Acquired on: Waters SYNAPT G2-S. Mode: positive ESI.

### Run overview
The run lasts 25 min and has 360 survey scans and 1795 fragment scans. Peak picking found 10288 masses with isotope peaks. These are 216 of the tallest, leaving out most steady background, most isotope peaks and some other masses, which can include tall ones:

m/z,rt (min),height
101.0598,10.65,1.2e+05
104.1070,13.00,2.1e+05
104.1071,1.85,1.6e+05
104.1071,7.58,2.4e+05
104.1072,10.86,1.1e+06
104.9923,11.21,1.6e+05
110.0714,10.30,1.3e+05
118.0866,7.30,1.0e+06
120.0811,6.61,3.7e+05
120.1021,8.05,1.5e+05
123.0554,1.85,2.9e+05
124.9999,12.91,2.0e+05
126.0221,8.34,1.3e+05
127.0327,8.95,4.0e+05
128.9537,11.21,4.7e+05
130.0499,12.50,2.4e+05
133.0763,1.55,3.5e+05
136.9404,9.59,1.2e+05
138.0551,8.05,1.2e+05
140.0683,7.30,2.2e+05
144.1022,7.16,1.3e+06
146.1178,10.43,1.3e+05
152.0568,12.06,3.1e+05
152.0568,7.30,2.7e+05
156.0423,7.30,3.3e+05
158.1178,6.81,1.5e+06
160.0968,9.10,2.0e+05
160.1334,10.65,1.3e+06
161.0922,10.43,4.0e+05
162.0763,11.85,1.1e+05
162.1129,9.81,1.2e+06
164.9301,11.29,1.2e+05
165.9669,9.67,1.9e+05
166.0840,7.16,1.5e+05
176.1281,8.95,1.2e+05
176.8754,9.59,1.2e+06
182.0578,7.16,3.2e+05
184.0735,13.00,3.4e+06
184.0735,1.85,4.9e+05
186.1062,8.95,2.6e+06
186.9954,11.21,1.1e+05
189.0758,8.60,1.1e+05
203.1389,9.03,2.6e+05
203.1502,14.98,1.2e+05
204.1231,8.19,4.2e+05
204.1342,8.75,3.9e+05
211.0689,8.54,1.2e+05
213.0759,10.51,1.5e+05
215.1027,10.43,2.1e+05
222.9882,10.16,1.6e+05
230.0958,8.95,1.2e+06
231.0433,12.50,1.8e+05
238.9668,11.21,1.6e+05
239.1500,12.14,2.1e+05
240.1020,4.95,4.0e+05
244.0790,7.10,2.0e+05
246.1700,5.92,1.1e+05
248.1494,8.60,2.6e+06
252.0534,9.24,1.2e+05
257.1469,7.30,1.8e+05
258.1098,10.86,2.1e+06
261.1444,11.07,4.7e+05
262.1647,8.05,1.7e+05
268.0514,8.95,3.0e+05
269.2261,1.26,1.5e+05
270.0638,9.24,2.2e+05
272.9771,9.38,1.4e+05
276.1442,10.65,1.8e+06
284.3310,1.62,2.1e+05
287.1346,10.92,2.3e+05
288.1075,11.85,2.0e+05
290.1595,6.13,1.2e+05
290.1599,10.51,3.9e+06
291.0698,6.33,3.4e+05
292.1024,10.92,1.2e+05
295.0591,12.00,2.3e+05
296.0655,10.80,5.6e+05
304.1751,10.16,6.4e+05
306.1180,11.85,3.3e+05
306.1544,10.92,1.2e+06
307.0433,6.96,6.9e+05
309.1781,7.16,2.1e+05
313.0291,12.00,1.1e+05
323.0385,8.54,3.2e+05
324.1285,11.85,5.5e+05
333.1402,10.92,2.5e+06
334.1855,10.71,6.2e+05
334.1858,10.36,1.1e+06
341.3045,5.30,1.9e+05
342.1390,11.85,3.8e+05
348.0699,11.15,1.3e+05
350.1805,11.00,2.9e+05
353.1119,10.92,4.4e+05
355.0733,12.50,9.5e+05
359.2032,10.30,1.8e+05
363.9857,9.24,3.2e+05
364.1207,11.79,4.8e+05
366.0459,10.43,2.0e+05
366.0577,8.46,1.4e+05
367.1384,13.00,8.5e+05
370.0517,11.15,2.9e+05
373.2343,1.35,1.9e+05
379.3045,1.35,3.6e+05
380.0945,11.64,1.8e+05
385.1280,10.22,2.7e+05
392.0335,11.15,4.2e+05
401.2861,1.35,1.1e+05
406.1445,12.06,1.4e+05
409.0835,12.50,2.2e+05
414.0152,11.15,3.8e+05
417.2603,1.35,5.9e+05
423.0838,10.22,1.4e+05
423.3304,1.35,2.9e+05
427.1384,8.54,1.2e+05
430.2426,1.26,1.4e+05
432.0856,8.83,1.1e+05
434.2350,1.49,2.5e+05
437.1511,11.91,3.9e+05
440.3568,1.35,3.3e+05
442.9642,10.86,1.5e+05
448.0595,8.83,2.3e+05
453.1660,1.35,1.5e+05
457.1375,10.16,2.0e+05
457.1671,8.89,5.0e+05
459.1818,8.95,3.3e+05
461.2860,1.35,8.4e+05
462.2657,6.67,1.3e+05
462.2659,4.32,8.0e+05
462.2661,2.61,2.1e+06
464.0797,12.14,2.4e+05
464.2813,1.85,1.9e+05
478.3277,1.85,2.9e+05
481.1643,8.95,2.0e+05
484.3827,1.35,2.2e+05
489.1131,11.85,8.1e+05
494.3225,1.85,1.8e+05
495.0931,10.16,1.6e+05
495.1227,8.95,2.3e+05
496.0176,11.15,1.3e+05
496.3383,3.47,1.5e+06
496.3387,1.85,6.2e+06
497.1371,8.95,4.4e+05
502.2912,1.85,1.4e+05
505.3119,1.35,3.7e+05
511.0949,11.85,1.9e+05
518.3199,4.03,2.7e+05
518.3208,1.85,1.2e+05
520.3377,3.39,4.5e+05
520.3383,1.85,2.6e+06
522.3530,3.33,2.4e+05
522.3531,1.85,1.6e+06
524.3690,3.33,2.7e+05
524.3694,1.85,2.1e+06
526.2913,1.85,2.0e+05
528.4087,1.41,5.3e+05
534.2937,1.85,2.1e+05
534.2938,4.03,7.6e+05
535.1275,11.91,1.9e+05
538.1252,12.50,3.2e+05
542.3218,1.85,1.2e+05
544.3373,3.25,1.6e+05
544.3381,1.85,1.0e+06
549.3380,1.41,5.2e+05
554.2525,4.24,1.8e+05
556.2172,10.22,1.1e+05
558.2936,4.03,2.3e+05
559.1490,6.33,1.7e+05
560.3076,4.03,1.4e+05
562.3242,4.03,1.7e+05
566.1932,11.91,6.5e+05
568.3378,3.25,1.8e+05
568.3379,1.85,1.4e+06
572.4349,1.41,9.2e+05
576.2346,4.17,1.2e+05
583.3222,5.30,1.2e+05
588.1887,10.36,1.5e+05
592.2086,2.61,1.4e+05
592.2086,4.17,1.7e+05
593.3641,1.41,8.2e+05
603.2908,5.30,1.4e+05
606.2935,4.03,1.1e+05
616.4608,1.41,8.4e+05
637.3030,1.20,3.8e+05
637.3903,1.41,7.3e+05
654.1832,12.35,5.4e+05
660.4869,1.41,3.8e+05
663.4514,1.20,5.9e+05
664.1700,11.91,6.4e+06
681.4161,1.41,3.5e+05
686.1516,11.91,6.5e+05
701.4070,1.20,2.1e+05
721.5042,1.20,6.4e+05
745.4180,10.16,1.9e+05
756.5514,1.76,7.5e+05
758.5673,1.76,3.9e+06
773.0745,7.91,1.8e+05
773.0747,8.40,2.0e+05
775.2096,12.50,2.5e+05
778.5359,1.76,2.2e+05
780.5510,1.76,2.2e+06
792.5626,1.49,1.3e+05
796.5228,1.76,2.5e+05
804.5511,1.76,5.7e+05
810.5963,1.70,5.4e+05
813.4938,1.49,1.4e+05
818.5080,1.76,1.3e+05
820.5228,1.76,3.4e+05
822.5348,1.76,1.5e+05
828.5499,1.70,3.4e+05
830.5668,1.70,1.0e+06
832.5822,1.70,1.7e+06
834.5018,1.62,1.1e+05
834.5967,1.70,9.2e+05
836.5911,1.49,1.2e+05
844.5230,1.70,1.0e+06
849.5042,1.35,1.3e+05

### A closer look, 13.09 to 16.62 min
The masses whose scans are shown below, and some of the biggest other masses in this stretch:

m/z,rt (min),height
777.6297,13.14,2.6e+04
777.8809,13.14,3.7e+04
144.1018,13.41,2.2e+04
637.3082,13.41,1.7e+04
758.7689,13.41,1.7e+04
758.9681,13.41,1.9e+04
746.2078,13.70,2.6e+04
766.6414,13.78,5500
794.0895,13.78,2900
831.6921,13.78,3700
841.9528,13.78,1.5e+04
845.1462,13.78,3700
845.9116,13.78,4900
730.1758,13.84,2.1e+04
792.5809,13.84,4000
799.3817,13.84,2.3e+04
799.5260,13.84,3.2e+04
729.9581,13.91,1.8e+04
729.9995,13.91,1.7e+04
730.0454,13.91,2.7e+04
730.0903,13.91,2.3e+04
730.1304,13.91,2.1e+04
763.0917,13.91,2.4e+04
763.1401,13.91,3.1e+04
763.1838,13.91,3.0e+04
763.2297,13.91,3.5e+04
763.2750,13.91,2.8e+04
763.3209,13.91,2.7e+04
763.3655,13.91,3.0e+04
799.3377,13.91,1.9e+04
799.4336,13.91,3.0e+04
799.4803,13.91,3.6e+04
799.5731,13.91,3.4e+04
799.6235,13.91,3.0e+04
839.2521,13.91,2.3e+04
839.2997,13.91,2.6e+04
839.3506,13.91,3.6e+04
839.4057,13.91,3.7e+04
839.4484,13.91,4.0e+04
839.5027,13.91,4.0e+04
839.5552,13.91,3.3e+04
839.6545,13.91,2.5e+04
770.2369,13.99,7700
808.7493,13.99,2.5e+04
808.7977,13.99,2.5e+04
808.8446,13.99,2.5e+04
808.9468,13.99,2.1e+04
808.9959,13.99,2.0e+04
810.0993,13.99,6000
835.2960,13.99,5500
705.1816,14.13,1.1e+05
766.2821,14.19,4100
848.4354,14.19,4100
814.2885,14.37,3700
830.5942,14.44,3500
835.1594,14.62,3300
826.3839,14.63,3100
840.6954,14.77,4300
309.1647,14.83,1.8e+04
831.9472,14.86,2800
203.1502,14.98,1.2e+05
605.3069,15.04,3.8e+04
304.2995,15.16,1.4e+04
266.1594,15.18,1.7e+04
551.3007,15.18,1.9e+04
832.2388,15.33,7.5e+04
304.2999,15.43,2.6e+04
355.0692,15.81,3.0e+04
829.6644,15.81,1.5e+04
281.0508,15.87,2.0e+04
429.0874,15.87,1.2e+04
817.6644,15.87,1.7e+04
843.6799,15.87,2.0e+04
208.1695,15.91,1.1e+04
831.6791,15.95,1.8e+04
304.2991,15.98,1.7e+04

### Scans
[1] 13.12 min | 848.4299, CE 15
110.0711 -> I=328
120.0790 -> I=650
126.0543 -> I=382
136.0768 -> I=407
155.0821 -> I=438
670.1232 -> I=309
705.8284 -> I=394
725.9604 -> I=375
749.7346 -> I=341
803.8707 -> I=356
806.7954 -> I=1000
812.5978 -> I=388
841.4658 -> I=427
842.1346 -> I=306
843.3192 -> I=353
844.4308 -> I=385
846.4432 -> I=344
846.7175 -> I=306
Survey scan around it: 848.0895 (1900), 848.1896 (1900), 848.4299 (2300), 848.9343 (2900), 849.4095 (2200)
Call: Fragments with one fitting formula: 136.0768 C8H10NO+, 110.0711 C5H8N3+. The spectrum may be mixed.

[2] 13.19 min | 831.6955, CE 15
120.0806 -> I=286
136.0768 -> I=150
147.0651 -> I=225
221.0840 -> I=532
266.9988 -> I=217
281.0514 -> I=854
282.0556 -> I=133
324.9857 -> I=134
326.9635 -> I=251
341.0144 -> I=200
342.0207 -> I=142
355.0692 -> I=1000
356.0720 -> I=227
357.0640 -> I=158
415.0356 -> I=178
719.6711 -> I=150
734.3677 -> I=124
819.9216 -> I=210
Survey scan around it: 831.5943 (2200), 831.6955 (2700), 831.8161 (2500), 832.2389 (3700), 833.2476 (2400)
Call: Fragments with one fitting formula: 120.0806 C8H10N+. The spectrum may be mixed.

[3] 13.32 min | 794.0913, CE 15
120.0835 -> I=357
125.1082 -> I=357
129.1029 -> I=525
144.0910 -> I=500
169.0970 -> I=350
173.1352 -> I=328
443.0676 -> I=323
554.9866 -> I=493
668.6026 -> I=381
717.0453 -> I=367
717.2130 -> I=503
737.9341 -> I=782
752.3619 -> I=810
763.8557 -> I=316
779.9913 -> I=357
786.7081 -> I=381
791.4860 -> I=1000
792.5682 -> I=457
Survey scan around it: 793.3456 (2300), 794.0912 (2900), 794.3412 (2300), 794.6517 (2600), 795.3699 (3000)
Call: Fragments with one fitting formula: 129.1029 C6H13N2O+, 125.1082 C7H13N2+. The spectrum may be mixed.

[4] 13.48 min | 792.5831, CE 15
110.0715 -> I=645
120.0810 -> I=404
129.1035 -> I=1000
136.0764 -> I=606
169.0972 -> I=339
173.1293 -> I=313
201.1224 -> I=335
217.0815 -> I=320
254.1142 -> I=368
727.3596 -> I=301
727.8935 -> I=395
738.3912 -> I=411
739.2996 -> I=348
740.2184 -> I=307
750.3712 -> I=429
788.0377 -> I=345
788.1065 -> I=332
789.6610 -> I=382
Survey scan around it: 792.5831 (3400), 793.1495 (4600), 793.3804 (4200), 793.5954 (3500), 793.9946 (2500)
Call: Fragments with one fitting formula: 136.0764 C8H10NO+, 120.0810 C8H10N+. The spectrum may be mixed.

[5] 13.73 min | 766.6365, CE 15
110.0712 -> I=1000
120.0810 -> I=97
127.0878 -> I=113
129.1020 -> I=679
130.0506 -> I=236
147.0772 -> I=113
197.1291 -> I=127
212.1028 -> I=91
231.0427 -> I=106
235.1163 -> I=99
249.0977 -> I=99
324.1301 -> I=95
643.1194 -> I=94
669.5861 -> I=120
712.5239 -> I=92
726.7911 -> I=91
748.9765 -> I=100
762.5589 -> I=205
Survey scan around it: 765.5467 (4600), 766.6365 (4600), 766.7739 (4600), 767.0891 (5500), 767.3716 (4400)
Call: Fragments with one fitting formula: 130.0506 C5H8NO3+, 120.0810 C8H10N+, 110.0712 C5H8N3+. The spectrum may be mixed.

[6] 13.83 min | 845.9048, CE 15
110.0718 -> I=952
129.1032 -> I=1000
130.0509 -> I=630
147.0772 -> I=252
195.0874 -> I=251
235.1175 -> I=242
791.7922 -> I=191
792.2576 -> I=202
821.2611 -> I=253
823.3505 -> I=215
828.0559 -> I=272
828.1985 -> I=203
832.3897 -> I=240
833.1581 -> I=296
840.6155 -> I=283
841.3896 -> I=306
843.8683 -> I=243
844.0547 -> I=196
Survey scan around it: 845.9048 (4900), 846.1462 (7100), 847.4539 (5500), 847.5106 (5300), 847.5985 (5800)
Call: Fragments with one fitting formula: 130.0509 C5H8NO3+, 129.1032 C6H13N2O+. The spectrum may be mixed.

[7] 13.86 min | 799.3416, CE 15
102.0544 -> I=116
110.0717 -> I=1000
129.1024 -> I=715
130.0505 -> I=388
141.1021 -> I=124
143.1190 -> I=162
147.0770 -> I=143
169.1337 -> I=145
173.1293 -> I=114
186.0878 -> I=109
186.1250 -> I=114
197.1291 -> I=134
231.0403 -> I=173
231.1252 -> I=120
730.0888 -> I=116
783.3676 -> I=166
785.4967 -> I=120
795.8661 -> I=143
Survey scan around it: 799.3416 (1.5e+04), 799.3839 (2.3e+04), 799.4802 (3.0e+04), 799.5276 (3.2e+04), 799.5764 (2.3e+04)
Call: Fragments with one fitting formula: 130.0505 C5H8NO3+, 129.1024 C6H13N2O+, 102.0544 C4H8NO2+. The spectrum may be mixed.

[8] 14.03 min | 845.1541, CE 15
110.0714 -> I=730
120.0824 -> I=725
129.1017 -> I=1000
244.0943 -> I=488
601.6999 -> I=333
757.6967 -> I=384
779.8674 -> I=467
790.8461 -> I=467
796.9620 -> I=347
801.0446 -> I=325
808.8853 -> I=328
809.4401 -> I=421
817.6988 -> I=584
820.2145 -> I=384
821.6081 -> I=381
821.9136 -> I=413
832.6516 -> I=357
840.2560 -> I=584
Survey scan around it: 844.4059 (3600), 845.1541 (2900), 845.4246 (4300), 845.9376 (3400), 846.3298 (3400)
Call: Fragments with one fitting formula: 110.0714 C5H8N3+. The spectrum may be mixed.

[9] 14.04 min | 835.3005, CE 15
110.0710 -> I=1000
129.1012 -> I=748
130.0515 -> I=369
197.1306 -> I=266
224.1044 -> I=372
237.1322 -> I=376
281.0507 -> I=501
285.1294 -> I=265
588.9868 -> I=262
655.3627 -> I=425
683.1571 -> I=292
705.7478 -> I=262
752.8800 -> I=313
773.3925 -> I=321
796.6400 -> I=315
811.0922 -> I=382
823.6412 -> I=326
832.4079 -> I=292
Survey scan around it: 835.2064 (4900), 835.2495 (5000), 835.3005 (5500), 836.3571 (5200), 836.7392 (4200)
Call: Fragments with one fitting formula: 110.0710 C5H8N3+. The spectrum may be mixed.

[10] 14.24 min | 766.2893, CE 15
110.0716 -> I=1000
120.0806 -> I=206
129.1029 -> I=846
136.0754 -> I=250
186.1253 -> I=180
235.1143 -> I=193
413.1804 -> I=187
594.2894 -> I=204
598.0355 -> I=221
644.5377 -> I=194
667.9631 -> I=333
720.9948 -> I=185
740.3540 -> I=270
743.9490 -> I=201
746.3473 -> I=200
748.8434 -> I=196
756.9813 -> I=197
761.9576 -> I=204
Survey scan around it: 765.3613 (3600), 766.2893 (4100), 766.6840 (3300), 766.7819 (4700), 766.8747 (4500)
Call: Fragments with one fitting formula: 129.1029 C6H13N2O+, 120.0806 C8H10N+. The spectrum may be mixed.

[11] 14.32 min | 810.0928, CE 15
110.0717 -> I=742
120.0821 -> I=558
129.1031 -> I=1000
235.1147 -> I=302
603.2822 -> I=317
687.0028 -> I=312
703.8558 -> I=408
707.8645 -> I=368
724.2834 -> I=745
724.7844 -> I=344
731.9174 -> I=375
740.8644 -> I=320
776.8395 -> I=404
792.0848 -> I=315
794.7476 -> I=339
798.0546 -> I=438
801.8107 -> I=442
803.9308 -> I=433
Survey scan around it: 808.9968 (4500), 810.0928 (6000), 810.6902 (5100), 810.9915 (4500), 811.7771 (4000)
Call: Losses from the precursor: H2O to 792.0848. Fragments with one fitting formula: 129.1031 C6H13N2O+. The spectrum may be mixed.

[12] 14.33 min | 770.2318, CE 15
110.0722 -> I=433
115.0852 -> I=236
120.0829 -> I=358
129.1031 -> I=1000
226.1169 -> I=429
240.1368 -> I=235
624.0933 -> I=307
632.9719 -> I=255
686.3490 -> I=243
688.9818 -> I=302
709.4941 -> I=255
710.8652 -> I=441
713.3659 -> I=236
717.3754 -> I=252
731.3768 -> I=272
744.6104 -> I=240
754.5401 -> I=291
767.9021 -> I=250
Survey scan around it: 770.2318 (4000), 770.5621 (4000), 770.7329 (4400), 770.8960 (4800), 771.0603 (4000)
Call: Fragments with one fitting formula: 129.1031 C6H13N2O+. The spectrum may be mixed.

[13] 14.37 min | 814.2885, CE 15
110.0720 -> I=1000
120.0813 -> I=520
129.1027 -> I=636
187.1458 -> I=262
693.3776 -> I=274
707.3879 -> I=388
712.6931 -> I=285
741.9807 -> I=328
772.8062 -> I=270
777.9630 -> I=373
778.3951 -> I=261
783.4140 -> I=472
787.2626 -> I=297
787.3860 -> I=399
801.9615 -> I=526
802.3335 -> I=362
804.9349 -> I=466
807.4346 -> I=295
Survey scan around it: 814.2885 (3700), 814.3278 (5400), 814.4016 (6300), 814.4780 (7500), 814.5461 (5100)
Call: Fragments with one fitting formula: 129.1027 C6H13N2O+, 120.0813 C8H10N+. The spectrum may be mixed.

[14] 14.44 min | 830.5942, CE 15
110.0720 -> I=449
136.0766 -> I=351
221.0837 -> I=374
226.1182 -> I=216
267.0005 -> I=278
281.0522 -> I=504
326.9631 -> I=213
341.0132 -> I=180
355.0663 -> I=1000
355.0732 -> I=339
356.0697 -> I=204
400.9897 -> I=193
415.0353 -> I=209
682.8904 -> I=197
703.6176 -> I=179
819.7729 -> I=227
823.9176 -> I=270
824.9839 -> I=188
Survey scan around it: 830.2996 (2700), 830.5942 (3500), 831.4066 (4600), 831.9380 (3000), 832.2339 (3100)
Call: Fragments with one fitting formula: 136.0766 C8H10NO+. The spectrum may be mixed.

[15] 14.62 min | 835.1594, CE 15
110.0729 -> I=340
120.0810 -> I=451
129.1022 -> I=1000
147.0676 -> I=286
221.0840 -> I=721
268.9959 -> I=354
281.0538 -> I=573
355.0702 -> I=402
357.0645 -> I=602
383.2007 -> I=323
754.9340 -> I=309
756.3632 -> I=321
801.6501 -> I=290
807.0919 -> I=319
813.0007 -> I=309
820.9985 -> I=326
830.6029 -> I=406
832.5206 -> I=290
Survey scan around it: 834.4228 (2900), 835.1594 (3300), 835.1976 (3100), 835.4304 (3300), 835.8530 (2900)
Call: Fragments with one fitting formula: 120.0810 C8H10N+. The spectrum may be mixed.

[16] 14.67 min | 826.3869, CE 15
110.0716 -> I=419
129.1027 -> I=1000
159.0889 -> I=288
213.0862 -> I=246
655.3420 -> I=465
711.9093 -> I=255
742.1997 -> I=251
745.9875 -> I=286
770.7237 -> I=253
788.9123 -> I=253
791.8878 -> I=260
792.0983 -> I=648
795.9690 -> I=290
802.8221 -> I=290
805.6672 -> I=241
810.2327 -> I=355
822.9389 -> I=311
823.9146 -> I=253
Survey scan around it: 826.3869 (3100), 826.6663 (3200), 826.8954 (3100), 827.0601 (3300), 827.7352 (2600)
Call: Fragments with one fitting formula: 129.1027 C6H13N2O+. The spectrum may be mixed.

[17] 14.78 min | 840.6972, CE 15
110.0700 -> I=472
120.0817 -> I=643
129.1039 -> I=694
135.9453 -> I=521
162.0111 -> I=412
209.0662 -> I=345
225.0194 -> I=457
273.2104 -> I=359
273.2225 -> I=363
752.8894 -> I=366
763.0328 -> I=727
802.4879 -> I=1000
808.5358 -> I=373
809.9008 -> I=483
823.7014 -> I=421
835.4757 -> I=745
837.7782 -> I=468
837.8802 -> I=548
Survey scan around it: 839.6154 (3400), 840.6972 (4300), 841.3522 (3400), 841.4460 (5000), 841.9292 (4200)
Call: Fragments with one fitting formula: 120.0817 C8H10N+. The spectrum may be mixed.

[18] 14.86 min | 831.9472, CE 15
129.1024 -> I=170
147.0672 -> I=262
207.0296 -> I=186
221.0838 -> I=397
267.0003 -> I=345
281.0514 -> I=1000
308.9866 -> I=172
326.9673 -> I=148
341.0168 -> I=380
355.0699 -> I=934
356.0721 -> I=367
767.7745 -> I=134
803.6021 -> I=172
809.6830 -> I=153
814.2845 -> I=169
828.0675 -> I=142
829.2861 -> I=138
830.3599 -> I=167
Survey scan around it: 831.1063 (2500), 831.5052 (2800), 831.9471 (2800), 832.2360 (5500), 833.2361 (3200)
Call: No annotation. The spectrum may be mixed.

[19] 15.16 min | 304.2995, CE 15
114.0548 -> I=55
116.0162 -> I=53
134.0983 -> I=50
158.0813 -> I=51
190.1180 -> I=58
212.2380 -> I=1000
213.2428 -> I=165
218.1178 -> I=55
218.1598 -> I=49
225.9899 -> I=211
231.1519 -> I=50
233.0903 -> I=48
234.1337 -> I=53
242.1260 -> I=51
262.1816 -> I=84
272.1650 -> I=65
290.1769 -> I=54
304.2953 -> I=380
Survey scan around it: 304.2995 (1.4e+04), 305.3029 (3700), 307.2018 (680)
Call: Tentatively Benzododecinium, CCCCCCCCCCCC[N+](C)(C)Cc1ccccc1 or a related isomer (C21H38N, [M]+). Class: Benzene and substituted derivatives.

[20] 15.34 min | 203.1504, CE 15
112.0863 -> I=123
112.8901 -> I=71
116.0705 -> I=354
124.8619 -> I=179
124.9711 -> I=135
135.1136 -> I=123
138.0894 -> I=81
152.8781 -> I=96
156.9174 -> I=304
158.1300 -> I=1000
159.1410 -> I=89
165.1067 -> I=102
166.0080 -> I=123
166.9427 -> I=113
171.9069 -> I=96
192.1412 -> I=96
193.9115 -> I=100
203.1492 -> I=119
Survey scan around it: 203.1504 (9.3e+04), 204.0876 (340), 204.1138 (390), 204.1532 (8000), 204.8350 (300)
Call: Losses from the precursor: CH3NO to 158.1300. Fragments with one fitting formula: 116.0705 C5H10NO2+, 112.0863 C5H10N3+.

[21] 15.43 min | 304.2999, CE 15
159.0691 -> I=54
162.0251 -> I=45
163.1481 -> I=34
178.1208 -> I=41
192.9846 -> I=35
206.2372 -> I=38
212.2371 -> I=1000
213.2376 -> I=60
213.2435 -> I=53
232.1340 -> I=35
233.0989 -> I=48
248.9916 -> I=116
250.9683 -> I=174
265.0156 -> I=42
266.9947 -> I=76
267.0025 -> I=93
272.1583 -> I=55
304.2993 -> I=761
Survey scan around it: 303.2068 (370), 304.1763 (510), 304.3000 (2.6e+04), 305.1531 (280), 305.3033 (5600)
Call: Tentatively Benzododecinium, CCCCCCCCCCCC[N+](C)(C)Cc1ccccc1 or a related isomer (C21H38N, [M]+). Class: Benzene and substituted derivatives.
Ranked candidates for C21H38N [M]+: 35% Benzododecinium, CCCCCCCCCCCC[N+](C)(C)Cc1ccccc1 | 65% none of these

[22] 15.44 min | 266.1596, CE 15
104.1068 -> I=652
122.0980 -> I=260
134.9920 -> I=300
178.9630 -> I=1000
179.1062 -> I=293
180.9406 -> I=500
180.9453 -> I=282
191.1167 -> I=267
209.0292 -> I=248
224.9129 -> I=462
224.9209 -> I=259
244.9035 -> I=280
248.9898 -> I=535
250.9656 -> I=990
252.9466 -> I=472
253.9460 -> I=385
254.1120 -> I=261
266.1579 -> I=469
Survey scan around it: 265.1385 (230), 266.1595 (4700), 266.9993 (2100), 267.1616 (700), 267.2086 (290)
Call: Losses from the precursor: C6H10O5 to 104.1068. Fragments with one fitting formula: 104.1068 C5H14NO+.

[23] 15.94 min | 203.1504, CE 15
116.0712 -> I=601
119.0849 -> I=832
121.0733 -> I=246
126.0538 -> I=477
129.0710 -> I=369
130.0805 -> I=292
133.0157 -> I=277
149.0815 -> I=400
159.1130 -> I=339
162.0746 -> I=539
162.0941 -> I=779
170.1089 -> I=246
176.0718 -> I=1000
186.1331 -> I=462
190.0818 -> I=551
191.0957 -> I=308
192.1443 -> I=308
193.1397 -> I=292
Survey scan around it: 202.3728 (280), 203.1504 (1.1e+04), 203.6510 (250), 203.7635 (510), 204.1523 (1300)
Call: Fragments with one fitting formula: 116.0712 C5H10NO2+.

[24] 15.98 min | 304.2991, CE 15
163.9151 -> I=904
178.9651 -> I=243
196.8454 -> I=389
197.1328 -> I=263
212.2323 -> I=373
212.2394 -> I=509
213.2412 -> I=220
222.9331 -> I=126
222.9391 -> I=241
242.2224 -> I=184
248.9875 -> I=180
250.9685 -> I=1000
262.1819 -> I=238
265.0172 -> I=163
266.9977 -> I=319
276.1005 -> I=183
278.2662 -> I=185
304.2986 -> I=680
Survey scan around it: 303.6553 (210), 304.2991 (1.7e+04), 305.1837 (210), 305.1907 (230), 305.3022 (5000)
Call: Tentative composition C21H38N+. Some main peaks are unassigned, so the spectrum may be mixed.

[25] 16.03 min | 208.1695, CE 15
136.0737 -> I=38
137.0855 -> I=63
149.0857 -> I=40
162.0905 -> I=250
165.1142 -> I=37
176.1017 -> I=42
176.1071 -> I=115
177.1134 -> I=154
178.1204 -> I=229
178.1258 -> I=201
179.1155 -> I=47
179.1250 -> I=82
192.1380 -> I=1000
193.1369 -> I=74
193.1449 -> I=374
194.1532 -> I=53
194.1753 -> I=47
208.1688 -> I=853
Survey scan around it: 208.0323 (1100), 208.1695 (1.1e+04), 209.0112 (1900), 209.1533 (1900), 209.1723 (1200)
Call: Composition C13H22NO+; not identified further. A better scan would help confirm this.

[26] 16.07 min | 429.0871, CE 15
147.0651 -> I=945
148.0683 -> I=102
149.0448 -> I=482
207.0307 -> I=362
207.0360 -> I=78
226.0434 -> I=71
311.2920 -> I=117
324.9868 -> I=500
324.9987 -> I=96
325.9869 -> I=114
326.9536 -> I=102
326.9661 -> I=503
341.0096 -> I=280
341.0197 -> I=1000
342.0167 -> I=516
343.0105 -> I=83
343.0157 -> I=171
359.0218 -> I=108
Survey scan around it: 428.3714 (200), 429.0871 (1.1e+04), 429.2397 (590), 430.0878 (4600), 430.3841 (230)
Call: Likely siloxane background ion.

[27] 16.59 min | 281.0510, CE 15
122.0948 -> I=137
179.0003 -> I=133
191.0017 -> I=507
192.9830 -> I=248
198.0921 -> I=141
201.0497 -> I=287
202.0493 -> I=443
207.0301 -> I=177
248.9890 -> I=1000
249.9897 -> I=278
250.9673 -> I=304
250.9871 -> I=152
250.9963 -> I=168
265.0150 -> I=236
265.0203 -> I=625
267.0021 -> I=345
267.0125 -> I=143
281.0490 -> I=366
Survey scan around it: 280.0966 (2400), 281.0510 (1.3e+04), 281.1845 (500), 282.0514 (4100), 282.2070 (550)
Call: Not annotated.

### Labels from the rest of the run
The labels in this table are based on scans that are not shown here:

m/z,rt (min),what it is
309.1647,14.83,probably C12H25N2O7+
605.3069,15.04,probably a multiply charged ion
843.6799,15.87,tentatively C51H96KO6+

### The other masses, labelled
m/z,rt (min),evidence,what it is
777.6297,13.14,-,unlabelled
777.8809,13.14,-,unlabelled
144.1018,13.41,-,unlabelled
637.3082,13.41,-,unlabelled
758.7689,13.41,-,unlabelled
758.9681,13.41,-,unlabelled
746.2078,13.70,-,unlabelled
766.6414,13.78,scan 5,unlabelled
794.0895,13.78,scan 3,unlabelled
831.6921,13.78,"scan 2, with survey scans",probably an isotope peak of 831.3497
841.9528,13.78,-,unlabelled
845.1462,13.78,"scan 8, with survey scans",probably an isotope peak of 844.6395
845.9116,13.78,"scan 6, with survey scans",probably an isotope peak of 845.4128
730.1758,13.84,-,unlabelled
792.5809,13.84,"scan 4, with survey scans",probably an isotope peak of 791.9044
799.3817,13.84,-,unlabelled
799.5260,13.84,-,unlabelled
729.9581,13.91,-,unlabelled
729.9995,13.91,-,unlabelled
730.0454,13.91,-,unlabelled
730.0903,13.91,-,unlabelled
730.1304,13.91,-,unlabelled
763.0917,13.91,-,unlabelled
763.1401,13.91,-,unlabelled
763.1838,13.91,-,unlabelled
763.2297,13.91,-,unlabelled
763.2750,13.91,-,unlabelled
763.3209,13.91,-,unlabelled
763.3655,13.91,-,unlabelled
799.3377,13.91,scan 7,unlabelled
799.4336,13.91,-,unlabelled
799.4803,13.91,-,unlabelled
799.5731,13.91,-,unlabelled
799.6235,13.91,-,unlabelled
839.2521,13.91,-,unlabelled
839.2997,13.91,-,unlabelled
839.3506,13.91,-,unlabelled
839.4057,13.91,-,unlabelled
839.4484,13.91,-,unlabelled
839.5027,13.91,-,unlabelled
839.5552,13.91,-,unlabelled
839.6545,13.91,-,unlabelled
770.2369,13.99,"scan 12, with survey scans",probably an isotope peak of 769.9084
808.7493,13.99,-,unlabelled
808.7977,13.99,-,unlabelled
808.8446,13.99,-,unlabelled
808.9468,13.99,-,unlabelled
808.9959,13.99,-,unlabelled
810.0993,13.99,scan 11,unlabelled
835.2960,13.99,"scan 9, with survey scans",probably an isotope peak of 834.6313
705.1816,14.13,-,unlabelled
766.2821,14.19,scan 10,unlabelled
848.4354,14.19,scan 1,unlabelled
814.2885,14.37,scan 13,unlabelled
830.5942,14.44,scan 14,unlabelled
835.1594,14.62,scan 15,unlabelled
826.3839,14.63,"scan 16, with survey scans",probably an isotope peak of 825.3738
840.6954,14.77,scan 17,unlabelled
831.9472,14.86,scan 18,unlabelled
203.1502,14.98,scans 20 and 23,unlabelled
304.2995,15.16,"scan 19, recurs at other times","tentatively Benzododecinium or an isomer, C21H38N [M]+, usually a lab contaminant (perhaps background, or a peak's tail)"
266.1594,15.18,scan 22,unlabelled
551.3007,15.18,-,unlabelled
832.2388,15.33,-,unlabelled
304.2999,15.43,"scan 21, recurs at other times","tentatively Benzododecinium or an isomer, C21H38N [M]+, usually a lab contaminant (perhaps background, or a peak's tail)"
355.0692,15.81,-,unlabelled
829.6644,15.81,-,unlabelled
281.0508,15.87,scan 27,unlabelled
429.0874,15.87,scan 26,probably a siloxane background ion
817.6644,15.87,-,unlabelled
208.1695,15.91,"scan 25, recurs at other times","probably C13H22NO+ (perhaps background, or a peak's tail)"
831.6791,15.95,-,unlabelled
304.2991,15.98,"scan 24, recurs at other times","tentatively C21H38N+ (the spectrum may be mixed) (perhaps background, or a peak's tail)"